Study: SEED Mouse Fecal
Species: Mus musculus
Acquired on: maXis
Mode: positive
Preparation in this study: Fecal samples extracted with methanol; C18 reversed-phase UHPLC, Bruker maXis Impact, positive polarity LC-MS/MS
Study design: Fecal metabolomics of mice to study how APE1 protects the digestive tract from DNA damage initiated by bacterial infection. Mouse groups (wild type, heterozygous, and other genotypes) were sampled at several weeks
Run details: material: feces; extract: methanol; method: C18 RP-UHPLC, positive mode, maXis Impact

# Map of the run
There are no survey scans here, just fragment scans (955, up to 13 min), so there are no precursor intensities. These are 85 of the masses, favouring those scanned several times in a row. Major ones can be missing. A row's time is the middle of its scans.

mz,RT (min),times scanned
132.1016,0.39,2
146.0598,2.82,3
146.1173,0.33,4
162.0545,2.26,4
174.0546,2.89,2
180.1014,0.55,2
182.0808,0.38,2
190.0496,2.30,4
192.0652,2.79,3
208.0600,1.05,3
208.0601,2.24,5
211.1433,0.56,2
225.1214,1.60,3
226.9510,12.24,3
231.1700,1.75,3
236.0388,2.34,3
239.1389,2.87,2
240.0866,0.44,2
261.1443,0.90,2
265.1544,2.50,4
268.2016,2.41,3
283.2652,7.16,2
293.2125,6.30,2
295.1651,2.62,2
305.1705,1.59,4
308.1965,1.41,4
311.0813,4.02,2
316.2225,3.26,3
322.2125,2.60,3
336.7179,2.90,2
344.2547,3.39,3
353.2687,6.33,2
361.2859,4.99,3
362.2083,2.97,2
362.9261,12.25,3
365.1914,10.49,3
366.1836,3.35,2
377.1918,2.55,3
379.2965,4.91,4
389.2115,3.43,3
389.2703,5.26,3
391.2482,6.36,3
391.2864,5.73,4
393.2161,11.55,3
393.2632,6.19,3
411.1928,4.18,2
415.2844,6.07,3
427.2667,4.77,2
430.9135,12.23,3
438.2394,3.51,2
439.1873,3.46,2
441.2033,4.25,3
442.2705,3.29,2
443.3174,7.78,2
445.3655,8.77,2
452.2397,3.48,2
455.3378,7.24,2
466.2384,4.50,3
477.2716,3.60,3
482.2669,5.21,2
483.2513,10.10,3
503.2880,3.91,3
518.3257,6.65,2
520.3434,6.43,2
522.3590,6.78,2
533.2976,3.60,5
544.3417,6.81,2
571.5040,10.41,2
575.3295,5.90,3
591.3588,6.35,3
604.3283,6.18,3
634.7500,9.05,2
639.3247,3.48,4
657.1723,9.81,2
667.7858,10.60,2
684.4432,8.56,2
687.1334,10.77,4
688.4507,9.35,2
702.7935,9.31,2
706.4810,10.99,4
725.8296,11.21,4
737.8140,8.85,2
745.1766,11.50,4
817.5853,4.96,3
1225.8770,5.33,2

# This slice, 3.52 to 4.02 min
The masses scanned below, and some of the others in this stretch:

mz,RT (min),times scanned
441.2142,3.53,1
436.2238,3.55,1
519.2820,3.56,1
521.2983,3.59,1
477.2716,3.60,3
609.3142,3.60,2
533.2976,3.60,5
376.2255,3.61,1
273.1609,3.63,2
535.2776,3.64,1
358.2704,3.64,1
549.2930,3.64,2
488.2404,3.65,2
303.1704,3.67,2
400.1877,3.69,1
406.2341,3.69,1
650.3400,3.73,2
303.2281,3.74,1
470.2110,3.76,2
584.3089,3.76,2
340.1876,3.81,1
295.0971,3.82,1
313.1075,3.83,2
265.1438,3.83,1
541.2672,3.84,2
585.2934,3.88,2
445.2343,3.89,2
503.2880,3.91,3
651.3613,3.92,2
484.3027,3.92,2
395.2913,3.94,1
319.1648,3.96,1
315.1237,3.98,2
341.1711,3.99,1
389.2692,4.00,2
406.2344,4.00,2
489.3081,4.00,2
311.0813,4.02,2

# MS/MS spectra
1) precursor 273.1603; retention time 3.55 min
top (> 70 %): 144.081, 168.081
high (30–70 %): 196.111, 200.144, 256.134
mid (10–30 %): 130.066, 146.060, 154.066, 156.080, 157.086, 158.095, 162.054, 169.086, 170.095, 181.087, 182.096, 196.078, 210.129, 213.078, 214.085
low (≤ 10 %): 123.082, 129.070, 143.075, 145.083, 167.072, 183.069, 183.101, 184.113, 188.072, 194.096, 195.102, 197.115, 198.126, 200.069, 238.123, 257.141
C16H21N2O2+; most likely C16H20N2O2 as [M+H]+. No structure assigned. Estimated probability 0.99.
Candidates for C16H20N2O2 [M+H]+, with the chance of each: 0.25 CC(C)CC1NC(C(=O)O)Cc2c1[nH]c1ccccc21 | 0.06 CCCCC1NC(C(=O)O)Cc2c1[nH]c1ccccc21 | 0.04 CC(C)=CCc1[nH]c2ccccc2c1CC(N)C(=O)O | 0.65 none of these
Peaks: 123.082 C8H11O+ | 129.070 C10H9+ | 130.066 C9H8N+ | 144.081 C10H10N+ | 146.060 C9H8NO+ | 154.066 C11H8N+ | 156.080 C11H10N+ | 158.095 C11H12N+ | 162.054 C9H8NO2+ | 168.081 C12H10N+ | 182.096 C13H12N+ | 188.072 C11H10NO2+ | 194.096 C14H12N+ | 196.078 C13H10NO+ | 196.111 C14H14N+ | 198.126 C14H16N+ | 200.069 C12H10NO2+ | 200.144 C14H18N+ | 210.129 C15H16N+ | 214.085 C13H12NO2+ | 238.123 C16H16NO+ | 256.134 C16H18NO2+

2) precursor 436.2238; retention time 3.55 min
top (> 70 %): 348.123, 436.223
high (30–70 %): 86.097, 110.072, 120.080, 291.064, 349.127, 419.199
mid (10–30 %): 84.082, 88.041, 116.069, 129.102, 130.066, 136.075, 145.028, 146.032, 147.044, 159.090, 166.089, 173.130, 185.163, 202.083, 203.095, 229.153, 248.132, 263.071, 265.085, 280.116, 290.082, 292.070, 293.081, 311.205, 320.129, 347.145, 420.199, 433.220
C25H30N3O4+; most likely C25H29N3O4 as [M+H]+. No structure assigned. Estimated probability 0.82.
Candidates for C25H29N3O4 [M+H]+, with the chance of each: 0.21 Cadabicine, O=C1C=Cc2ccc(O)c(c2)Oc2ccc(cc2)C=CC(=O)NCCCNCCCCN1 | 0.06 O=C1C=Cc2ccc(cc2)Oc2cc(ccc2O)C=CC(=O)NCCCNCCCCN1 (in silico) | 0.73 none of these
Peaks: 84.082 C5H10N+ | 86.097 C5H12N+ | 88.041 C3H6NO2+ | 110.072 C5H8N3+ | 120.080 C8H10N+ | 129.102 C6H13N2O+ | 130.066 C9H8N+ | 136.075 C8H10NO+ | 145.028 C9H5O2+ | 147.044 C9H7O2+ | 173.130 C8H17N2O2+ | 185.163 C10H21N2O+ | 202.083 C7H12N3O4+ | 229.153 C11H21N2O3+ | 263.071 C17H11O3+ | 265.085 C17H13O3+ | 290.082 C18H12NO3+ | 291.064 C18H11O4+ | 293.081 C18H13O4+ | 311.205 C21H27O2+ | 320.129 C20H18NO3+ | 348.123 C21H18NO4+ | 419.199 C25H27N2O4+ | 436.223 C25H30N3O4+ (precursor)

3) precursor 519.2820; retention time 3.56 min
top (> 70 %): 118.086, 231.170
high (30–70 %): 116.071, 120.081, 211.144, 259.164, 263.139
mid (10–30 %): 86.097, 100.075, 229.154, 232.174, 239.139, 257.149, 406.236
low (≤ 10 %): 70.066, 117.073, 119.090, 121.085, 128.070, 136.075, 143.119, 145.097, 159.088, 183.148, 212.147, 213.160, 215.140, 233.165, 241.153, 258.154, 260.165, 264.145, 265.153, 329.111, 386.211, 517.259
C26H39N4O7+; most likely C26H38N4O7 as [M+H]+. No structure assigned. This scan alone may not settle the call. Estimated probability 0.82.
Peaks: 86.097 C5H12N+ | 100.075 C5H10NO+ | 116.071 C5H10NO2+ | 118.086 C5H12NO2+ | 120.081 C8H10N+ | 128.070 C6H10NO2+ | 136.075 C8H10NO+ | 143.119 C7H15N2O+ | 145.097 C6H13N2O2+ | 159.088 C5H11N4O2+ | 183.148 C10H19N2O+ | 211.144 C11H19N2O2+ | 213.160 C11H21N2O2+ | 215.140 C10H19N2O3+ | 229.154 C11H21N2O3+ | 231.170 C11H23N2O3+ | 233.165 C14H21N2O+ | 239.139 C12H19N2O3+ | 259.164 C12H23N2O4+ | 386.211 C21H28N3O4+ | 406.236 C21H32N3O5+

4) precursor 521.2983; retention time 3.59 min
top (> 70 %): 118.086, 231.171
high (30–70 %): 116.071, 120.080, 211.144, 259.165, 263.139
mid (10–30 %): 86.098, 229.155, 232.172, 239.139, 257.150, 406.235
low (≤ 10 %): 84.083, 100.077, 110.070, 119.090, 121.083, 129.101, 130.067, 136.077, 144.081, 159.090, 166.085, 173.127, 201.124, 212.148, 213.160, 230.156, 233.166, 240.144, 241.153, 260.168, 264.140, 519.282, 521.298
Tentative composition C26H41N4O7+. Estimated probability 0.51.
Peaks: 84.083 C5H10N+ | 86.098 C5H12N+ | 100.077 C5H10NO+ | 116.071 C5H10NO2+ | 118.086 C5H12NO2+ | 120.080 C8H10N+ | 129.101 C6H13N2O+ | 136.077 C8H10NO+ | 144.081 C10H10N+ | 201.124 C9H17N2O3+ | 211.144 C11H19N2O2+ | 213.160 C11H21N2O2+ | 229.155 C11H21N2O3+ | 231.171 C11H23N2O3+ | 233.166 C14H21N2O+ | 239.139 C12H19N2O3+ | 257.150 C12H21N2O4+ | 259.165 C12H23N2O4+ | 406.235 C21H32N3O5+ | 521.298 C26H41N4O7+ (precursor)

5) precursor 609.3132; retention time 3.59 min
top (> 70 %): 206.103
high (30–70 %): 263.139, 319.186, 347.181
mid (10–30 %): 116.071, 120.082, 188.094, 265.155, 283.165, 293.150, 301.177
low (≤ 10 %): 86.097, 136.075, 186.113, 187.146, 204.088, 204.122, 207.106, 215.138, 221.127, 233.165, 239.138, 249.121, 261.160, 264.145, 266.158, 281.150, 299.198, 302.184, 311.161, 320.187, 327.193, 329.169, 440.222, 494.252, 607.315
C29H45N4O10+; most likely C29H44N4O10 as [M+H]+. No structure assigned. Estimated probability 0.90. Class: Carboxylic acids and derivatives.
Peaks: 86.097 C5H12N+ | 116.071 C5H10NO2+ | 120.082 C8H10N+ | 187.146 C9H19N2O2+ | 188.094 C8H14NO4+ | 204.088 C8H14NO5+ | 206.103 C8H16NO5+ | 215.138 C10H19N2O3+ | 233.165 C14H21N2O+ | 249.121 C8H17N4O5+ | 261.160 C15H21N2O2+ | 263.139 C14H19N2O3+ | 265.155 C14H21N2O3+ | 281.150 C14H21N2O4+ | 301.177 C14H25N2O5+ | 311.161 C15H23N2O5+ | 319.186 C14H27N2O6+ | 494.252 C24H36N3O8+

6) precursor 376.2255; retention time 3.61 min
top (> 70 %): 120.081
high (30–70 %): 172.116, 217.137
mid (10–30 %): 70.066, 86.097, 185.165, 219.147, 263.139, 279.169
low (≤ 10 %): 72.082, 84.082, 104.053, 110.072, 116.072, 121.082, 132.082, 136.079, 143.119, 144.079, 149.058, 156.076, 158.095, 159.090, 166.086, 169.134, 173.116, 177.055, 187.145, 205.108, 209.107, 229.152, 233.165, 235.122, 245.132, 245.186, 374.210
Tentative composition C17H34N3O4S+. This scan alone may not settle the call. Estimated probability 0.69.
Peaks: 70.066 C4H8N+ | 72.082 C4H10N+ | 86.097 C5H12N+ | 104.053 C4H10NS+ | 110.072 C5H8N3+ | 120.081 C8H10N+ | 132.082 C9H10N+ | 136.079 C5H14NOS+ | 143.119 C7H15N2O+ | 149.058 C4H9N2O4+ | 156.076 C6H10N3O2+ | 166.086 C9H12NO2+ | 169.134 C9H17N2O+ | 172.116 C9H18NS+ | 185.165 C10H21N2O+ | 187.145 C9H19N2O2+ | 217.137 C10H21N2OS+ | 233.165 C14H21N2O+ | 245.132 C11H21N2O2S+ | 245.186 C12H25N2O3+ | 279.169 C15H23N2O3+

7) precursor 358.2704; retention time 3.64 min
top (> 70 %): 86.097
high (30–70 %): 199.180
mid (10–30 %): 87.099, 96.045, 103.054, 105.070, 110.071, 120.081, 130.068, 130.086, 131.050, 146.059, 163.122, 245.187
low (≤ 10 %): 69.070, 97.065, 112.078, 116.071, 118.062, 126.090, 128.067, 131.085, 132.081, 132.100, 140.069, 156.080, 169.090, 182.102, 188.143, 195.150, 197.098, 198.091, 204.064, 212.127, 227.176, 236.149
C18H36N3O4+; most likely C18H35N3O4 as [M+H]+. No structure assigned. Estimated probability 0.93.
Peaks: 69.070 C5H9+ | 86.097 C5H12N+ | 96.045 C5H6NO+ | 97.065 C6H9O+ | 103.054 C8H7+ | 105.070 C8H9+ | 110.071 C5H8N3+ | 116.071 C5H10NO2+ | 118.062 C3H8N3O2+ | 120.081 C8H10N+ | 130.086 C6H12NO2+ | 131.050 C9H7O+ | 131.085 C10H11+ | 132.081 C9H10N+ | 156.080 C11H10N+ | 163.122 C10H15N2+ | 188.143 C13H18N+ | 195.150 C11H19N2O+ | 199.180 C11H23N2O+ | 212.127 C11H18NO3+ | 227.176 C12H23N2O2+ | 245.187 C12H25N2O3+

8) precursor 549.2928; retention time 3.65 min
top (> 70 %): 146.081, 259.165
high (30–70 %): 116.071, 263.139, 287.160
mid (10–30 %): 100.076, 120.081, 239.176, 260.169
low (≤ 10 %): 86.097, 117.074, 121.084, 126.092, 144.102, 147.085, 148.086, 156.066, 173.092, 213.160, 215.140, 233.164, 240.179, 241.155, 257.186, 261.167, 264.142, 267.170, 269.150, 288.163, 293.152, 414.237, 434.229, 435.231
Tentative composition C27H41N4O8+. Estimated probability 0.63.
Peaks: 86.097 C5H12N+ | 100.076 C5H10NO+ | 116.071 C5H10NO2+ | 120.081 C8H10N+ | 146.081 C6H12NO3+ | 213.160 C11H21N2O2+ | 239.176 C13H23N2O2+ | 241.155 C12H21N2O3+ | 259.165 C12H23N2O4+ | 434.229 C22H32N3O6+

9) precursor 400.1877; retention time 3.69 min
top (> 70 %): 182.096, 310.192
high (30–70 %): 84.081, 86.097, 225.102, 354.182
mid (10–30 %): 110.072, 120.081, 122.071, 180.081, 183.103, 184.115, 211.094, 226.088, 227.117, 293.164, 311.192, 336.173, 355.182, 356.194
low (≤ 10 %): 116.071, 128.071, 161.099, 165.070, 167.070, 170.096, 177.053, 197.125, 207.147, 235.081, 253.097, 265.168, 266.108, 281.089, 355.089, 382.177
Tentative composition C21H26N3O5+. Estimated probability 0.78.
Peaks: 84.081 C5H10N+ | 86.097 C5H12N+ | 110.072 C5H8N3+ | 116.071 C5H10NO2+ | 120.081 C8H10N+ | 122.071 C6H8N3+ | 128.071 C6H10NO2+ | 165.070 C13H9+ | 170.096 C12H12N+ | 180.081 C13H10N+ | 182.096 C13H12N+ | 183.103 C10H15O3+ | 225.102 C14H13N2O+ | 226.088 C14H12NO2+ | 227.117 C14H15N2O+ | 253.097 C15H13N2O2+ | 293.164 C19H21N2O+ | 310.192 C19H24N3O+ | 336.173 C20H22N3O2+ | 354.182 C20H24N3O3+ | 356.194 C20H26N3O3+ | 382.177 C21H24N3O4+

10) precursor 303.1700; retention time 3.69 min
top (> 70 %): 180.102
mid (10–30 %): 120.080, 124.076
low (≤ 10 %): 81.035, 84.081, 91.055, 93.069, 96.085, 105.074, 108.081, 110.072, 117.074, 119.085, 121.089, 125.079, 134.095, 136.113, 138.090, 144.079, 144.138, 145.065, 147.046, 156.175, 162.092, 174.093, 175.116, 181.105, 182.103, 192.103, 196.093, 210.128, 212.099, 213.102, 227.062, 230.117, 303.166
C17H23N2O3+; most likely C17H22N2O3 as [M+H]+. No structure assigned. This scan alone may not settle the call. Estimated probability 0.72.
Peaks: 84.081 C5H10N+ | 120.080 C8H10N+ | 124.076 C7H10NO+ | 138.090 C8H12NO+ | 144.138 C8H18NO+ | 162.092 C10H12NO+ | 180.102 C10H14NO2+ | 210.128 C15H16N+

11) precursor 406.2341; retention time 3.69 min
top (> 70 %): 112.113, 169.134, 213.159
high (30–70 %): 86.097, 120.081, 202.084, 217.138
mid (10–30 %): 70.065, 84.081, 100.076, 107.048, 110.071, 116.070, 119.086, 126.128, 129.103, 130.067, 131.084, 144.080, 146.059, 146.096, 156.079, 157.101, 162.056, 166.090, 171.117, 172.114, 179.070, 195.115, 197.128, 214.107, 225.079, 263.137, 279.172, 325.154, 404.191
C21H32N3O5+; most likely C21H31N3O5 as [M+H]+. No structure assigned. This scan alone may not settle the call. Estimated probability 0.84.
Peaks: 70.065 C4H8N+ | 84.081 C5H10N+ | 86.097 C5H12N+ | 100.076 C5H10NO+ | 110.071 C5H8N3+ | 112.113 C7H14N+ | 116.070 C5H10NO2+ | 119.086 C9H11+ | 120.081 C8H10N+ | 126.128 C8H16N+ | 129.103 C6H13N2O+ | 130.067 C9H8N+ | 144.080 C10H10N+ | 146.059 C9H8NO+ | 146.096 C10H12N+ | 157.101 C12H13+ | 162.056 C9H8NO2+ | 169.134 C9H17N2O+ | 171.117 C13H15+ | 172.114 C12H14N+ | 179.070 C10H11O3+ | 195.115 C10H15N2O2+ | 197.128 C10H17N2O2+ | 202.084 C7H12N3O4+ | 213.159 C11H21N2O2+ | 214.107 C10H16NO4+ | 263.137 C14H19N2O3+ | 279.172 C15H23N2O3+ | 325.154 C19H21N2O3+

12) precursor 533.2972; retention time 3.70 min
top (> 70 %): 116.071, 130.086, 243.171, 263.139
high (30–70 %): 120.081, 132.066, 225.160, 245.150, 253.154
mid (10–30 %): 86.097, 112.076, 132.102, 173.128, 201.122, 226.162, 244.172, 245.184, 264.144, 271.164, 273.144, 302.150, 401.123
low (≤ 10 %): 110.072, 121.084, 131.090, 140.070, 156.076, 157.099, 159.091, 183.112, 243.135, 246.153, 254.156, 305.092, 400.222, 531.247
Tentative composition C27H41N4O7+. Estimated probability 0.71.
Peaks: 86.097 C5H12N+ | 110.072 C5H8N3+ | 112.076 C6H10NO+ | 116.071 C5H10NO2+ | 120.081 C8H10N+ | 130.086 C6H12NO2+ | 132.066 C5H10NO3+ | 132.102 C6H14NO2+ | 156.076 C6H10N3O2+ | 157.099 C7H13N2O2+ | 159.091 C10H11N2+ | 173.128 C8H17N2O2+ | 183.112 C9H15N2O2+ | 201.122 C9H17N2O3+ | 225.160 C12H21N2O2+ | 243.135 C11H19N2O4+ | 243.171 C12H23N2O3+ | 245.150 C11H21N2O4+ | 245.184 C12H25N2O3+ | 263.139 C14H19N2O3+ | 302.150 C16H20N3O3+ | 305.092 C13H13N4O5+ | 400.222 C22H30N3O4+

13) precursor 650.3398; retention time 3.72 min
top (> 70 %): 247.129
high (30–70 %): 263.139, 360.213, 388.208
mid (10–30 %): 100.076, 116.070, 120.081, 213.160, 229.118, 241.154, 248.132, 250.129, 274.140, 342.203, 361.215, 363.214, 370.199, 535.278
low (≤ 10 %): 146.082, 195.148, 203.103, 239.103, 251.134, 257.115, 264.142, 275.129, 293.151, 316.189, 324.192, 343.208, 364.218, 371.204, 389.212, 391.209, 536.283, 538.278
C31H48N5O10+; most likely C31H47N5O10 as [M+H]+. No structure assigned. Estimated probability 0.80. Class: Carboxylic acids and derivatives.
Peaks: 100.076 C5H10NO+ | 116.070 C5H10NO2+ | 120.081 C8H10N+ | 203.103 C8H15N2O4+ | 213.160 C11H21N2O2+ | 239.103 C11H15N2O4+ | 241.154 C12H21N2O3+ | 247.129 C10H19N2O5+ | 257.115 C11H17N2O5+ | 263.139 C14H19N2O3+ | 274.140 C11H20N3O5+ | 535.278 C26H39N4O8+

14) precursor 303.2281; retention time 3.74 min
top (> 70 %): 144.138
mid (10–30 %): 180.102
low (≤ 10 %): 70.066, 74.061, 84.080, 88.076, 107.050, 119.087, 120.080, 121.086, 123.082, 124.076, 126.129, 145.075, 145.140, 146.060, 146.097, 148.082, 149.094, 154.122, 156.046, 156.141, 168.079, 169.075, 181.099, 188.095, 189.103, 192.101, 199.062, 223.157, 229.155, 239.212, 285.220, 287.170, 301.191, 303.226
C15H31N2O4+; most likely C15H30N2O4 as [M+H]+. No structure assigned. Estimated probability 0.95. Class: Carboxylic acids and derivatives.
Peaks: 74.061 C3H8NO+ | 126.129 C8H16N+ | 144.138 C8H18NO+ | 154.122 C9H16NO+ | 285.220 C15H29N2O3+ | 303.226 C15H31N2O4+ (precursor)

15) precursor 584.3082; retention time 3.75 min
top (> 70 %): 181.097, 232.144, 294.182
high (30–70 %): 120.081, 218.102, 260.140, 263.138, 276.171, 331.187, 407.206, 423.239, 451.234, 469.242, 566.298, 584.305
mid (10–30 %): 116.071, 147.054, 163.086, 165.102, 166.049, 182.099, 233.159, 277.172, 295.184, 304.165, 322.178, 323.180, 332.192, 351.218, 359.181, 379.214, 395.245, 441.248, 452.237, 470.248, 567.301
Tentative composition C30H42N5O7+. Estimated probability 0.65.
Peaks: 116.071 C5H10NO2+ | 120.081 C8H10N+ | 181.097 C9H13N2O2+ | 232.144 C13H18N3O+ | 233.159 C9H21N4O3+ | 260.140 C14H18N3O2+ | 276.171 C15H22N3O2+ | 294.182 C15H24N3O3+ | 331.187 C15H27N2O6+ | 451.234 C25H31N4O4+ | 469.242 C25H33N4O5+ | 566.298 C30H40N5O6+ | 584.305 C30H42N5O7+ (precursor)

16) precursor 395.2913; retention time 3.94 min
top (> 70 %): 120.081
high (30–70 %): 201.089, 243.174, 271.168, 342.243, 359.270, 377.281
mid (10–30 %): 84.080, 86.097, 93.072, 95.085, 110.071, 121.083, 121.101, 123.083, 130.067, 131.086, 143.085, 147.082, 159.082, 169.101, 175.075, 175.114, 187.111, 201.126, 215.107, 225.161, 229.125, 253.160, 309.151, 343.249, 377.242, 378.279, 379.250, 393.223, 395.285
Tentative composition C22H39N2O4+. Estimated probability 0.81.
Peaks: 84.080 C5H10N+ | 86.097 C5H12N+ | 93.072 C7H9+ | 95.085 C7H11+ | 120.081 C8H10N+ | 121.101 C9H13+ | 130.067 C9H8N+ | 131.086 C10H11+ | 143.085 C11H11+ | 147.082 C10H11O+ | 159.082 C11H11O+ | 169.101 C13H13+ | 175.075 C11H11O2+ | 187.111 C13H15O+ | 215.107 C14H15O2+ | 225.161 C12H21N2O2+ | 271.168 C13H23N2O4+ | 342.243 C22H32NO2+ | 359.270 C22H35N2O2+ | 377.281 C22H37N2O3+

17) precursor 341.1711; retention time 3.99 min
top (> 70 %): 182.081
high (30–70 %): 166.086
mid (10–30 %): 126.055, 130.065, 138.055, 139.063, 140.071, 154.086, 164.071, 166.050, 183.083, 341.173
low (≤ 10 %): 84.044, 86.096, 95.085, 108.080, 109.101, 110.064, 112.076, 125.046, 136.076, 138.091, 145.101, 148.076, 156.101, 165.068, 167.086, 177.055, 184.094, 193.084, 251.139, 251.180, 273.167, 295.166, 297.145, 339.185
Ion formula C16H25N2O6+; adduct and structure open. Estimated probability 0.99.
Peaks: 84.044 C4H6NO+ | 86.096 C5H12N+ | 112.076 C6H10NO+ | 125.046 C3H9O5+ | 126.055 C6H8NO2+ | 130.065 C9H8N+ | 136.076 C8H10NO+ | 138.055 C7H8NO2+ | 138.091 C8H12NO+ | 140.071 C7H10NO2+ | 148.076 C9H10NO+ | 154.086 C8H12NO2+ | 164.071 C9H10NO2+ | 165.068 C8H9N2O2+ | 166.050 C8H8NO3+ | 166.086 C9H12NO2+ | 177.055 C10H9O3+ | 182.081 C9H12NO3+ | 193.084 C6H13N2O5+ | 251.139 C13H19N2O3+ | 295.166 C15H23N2O4+ | 297.145 C14H21N2O5+ | 341.173 C16H25N2O6+ (precursor)

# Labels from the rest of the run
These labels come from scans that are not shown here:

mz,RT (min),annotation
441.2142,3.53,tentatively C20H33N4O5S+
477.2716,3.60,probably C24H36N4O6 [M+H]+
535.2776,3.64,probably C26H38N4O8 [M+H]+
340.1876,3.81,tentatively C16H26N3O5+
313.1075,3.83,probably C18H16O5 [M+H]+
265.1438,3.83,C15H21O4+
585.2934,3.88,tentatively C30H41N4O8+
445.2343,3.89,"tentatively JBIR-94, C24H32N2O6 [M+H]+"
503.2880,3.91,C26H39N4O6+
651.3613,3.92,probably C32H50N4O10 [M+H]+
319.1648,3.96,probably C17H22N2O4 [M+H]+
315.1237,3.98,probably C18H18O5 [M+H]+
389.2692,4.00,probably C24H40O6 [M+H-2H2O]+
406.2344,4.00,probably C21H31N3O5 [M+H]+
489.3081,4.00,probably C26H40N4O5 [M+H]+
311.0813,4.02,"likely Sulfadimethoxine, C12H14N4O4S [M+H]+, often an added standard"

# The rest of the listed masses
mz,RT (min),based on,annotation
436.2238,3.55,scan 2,probably C25H29N3O4 [M+H]+
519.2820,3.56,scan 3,probably C26H38N4O7 [M+H]+
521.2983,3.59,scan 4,tentatively C26H41N4O7+
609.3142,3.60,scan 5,probably C29H44N4O10 [M+H]+
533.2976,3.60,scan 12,tentatively C27H41N4O7+
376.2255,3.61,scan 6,tentatively C17H34N3O4S+
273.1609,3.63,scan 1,probably C16H20N2O2 [M+H]+
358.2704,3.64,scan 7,probably C18H35N3O4 [M+H]+
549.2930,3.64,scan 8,tentatively C27H41N4O8+
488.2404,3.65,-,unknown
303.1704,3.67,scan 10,probably C17H22N2O3 [M+H]+
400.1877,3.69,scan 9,tentatively C21H26N3O5+
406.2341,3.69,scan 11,probably C21H31N3O5 [M+H]+
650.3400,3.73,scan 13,probably C31H47N5O10 [M+H]+
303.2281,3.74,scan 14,probably C15H30N2O4 [M+H]+
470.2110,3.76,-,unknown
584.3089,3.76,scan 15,tentatively C30H42N5O7+
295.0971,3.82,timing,probably [M+H-H2O]+ of the molecule that gives 313.1075 (C18H16O5)
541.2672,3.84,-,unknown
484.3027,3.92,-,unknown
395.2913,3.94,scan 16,tentatively C22H39N2O4+
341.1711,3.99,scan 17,C16H25N2O6+

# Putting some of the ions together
- At 3.83 min, 2 masses probably come from one molecule, C18H16O5: 313.1075 [M+H]+ and 295.0971 [M+H-H2O]+.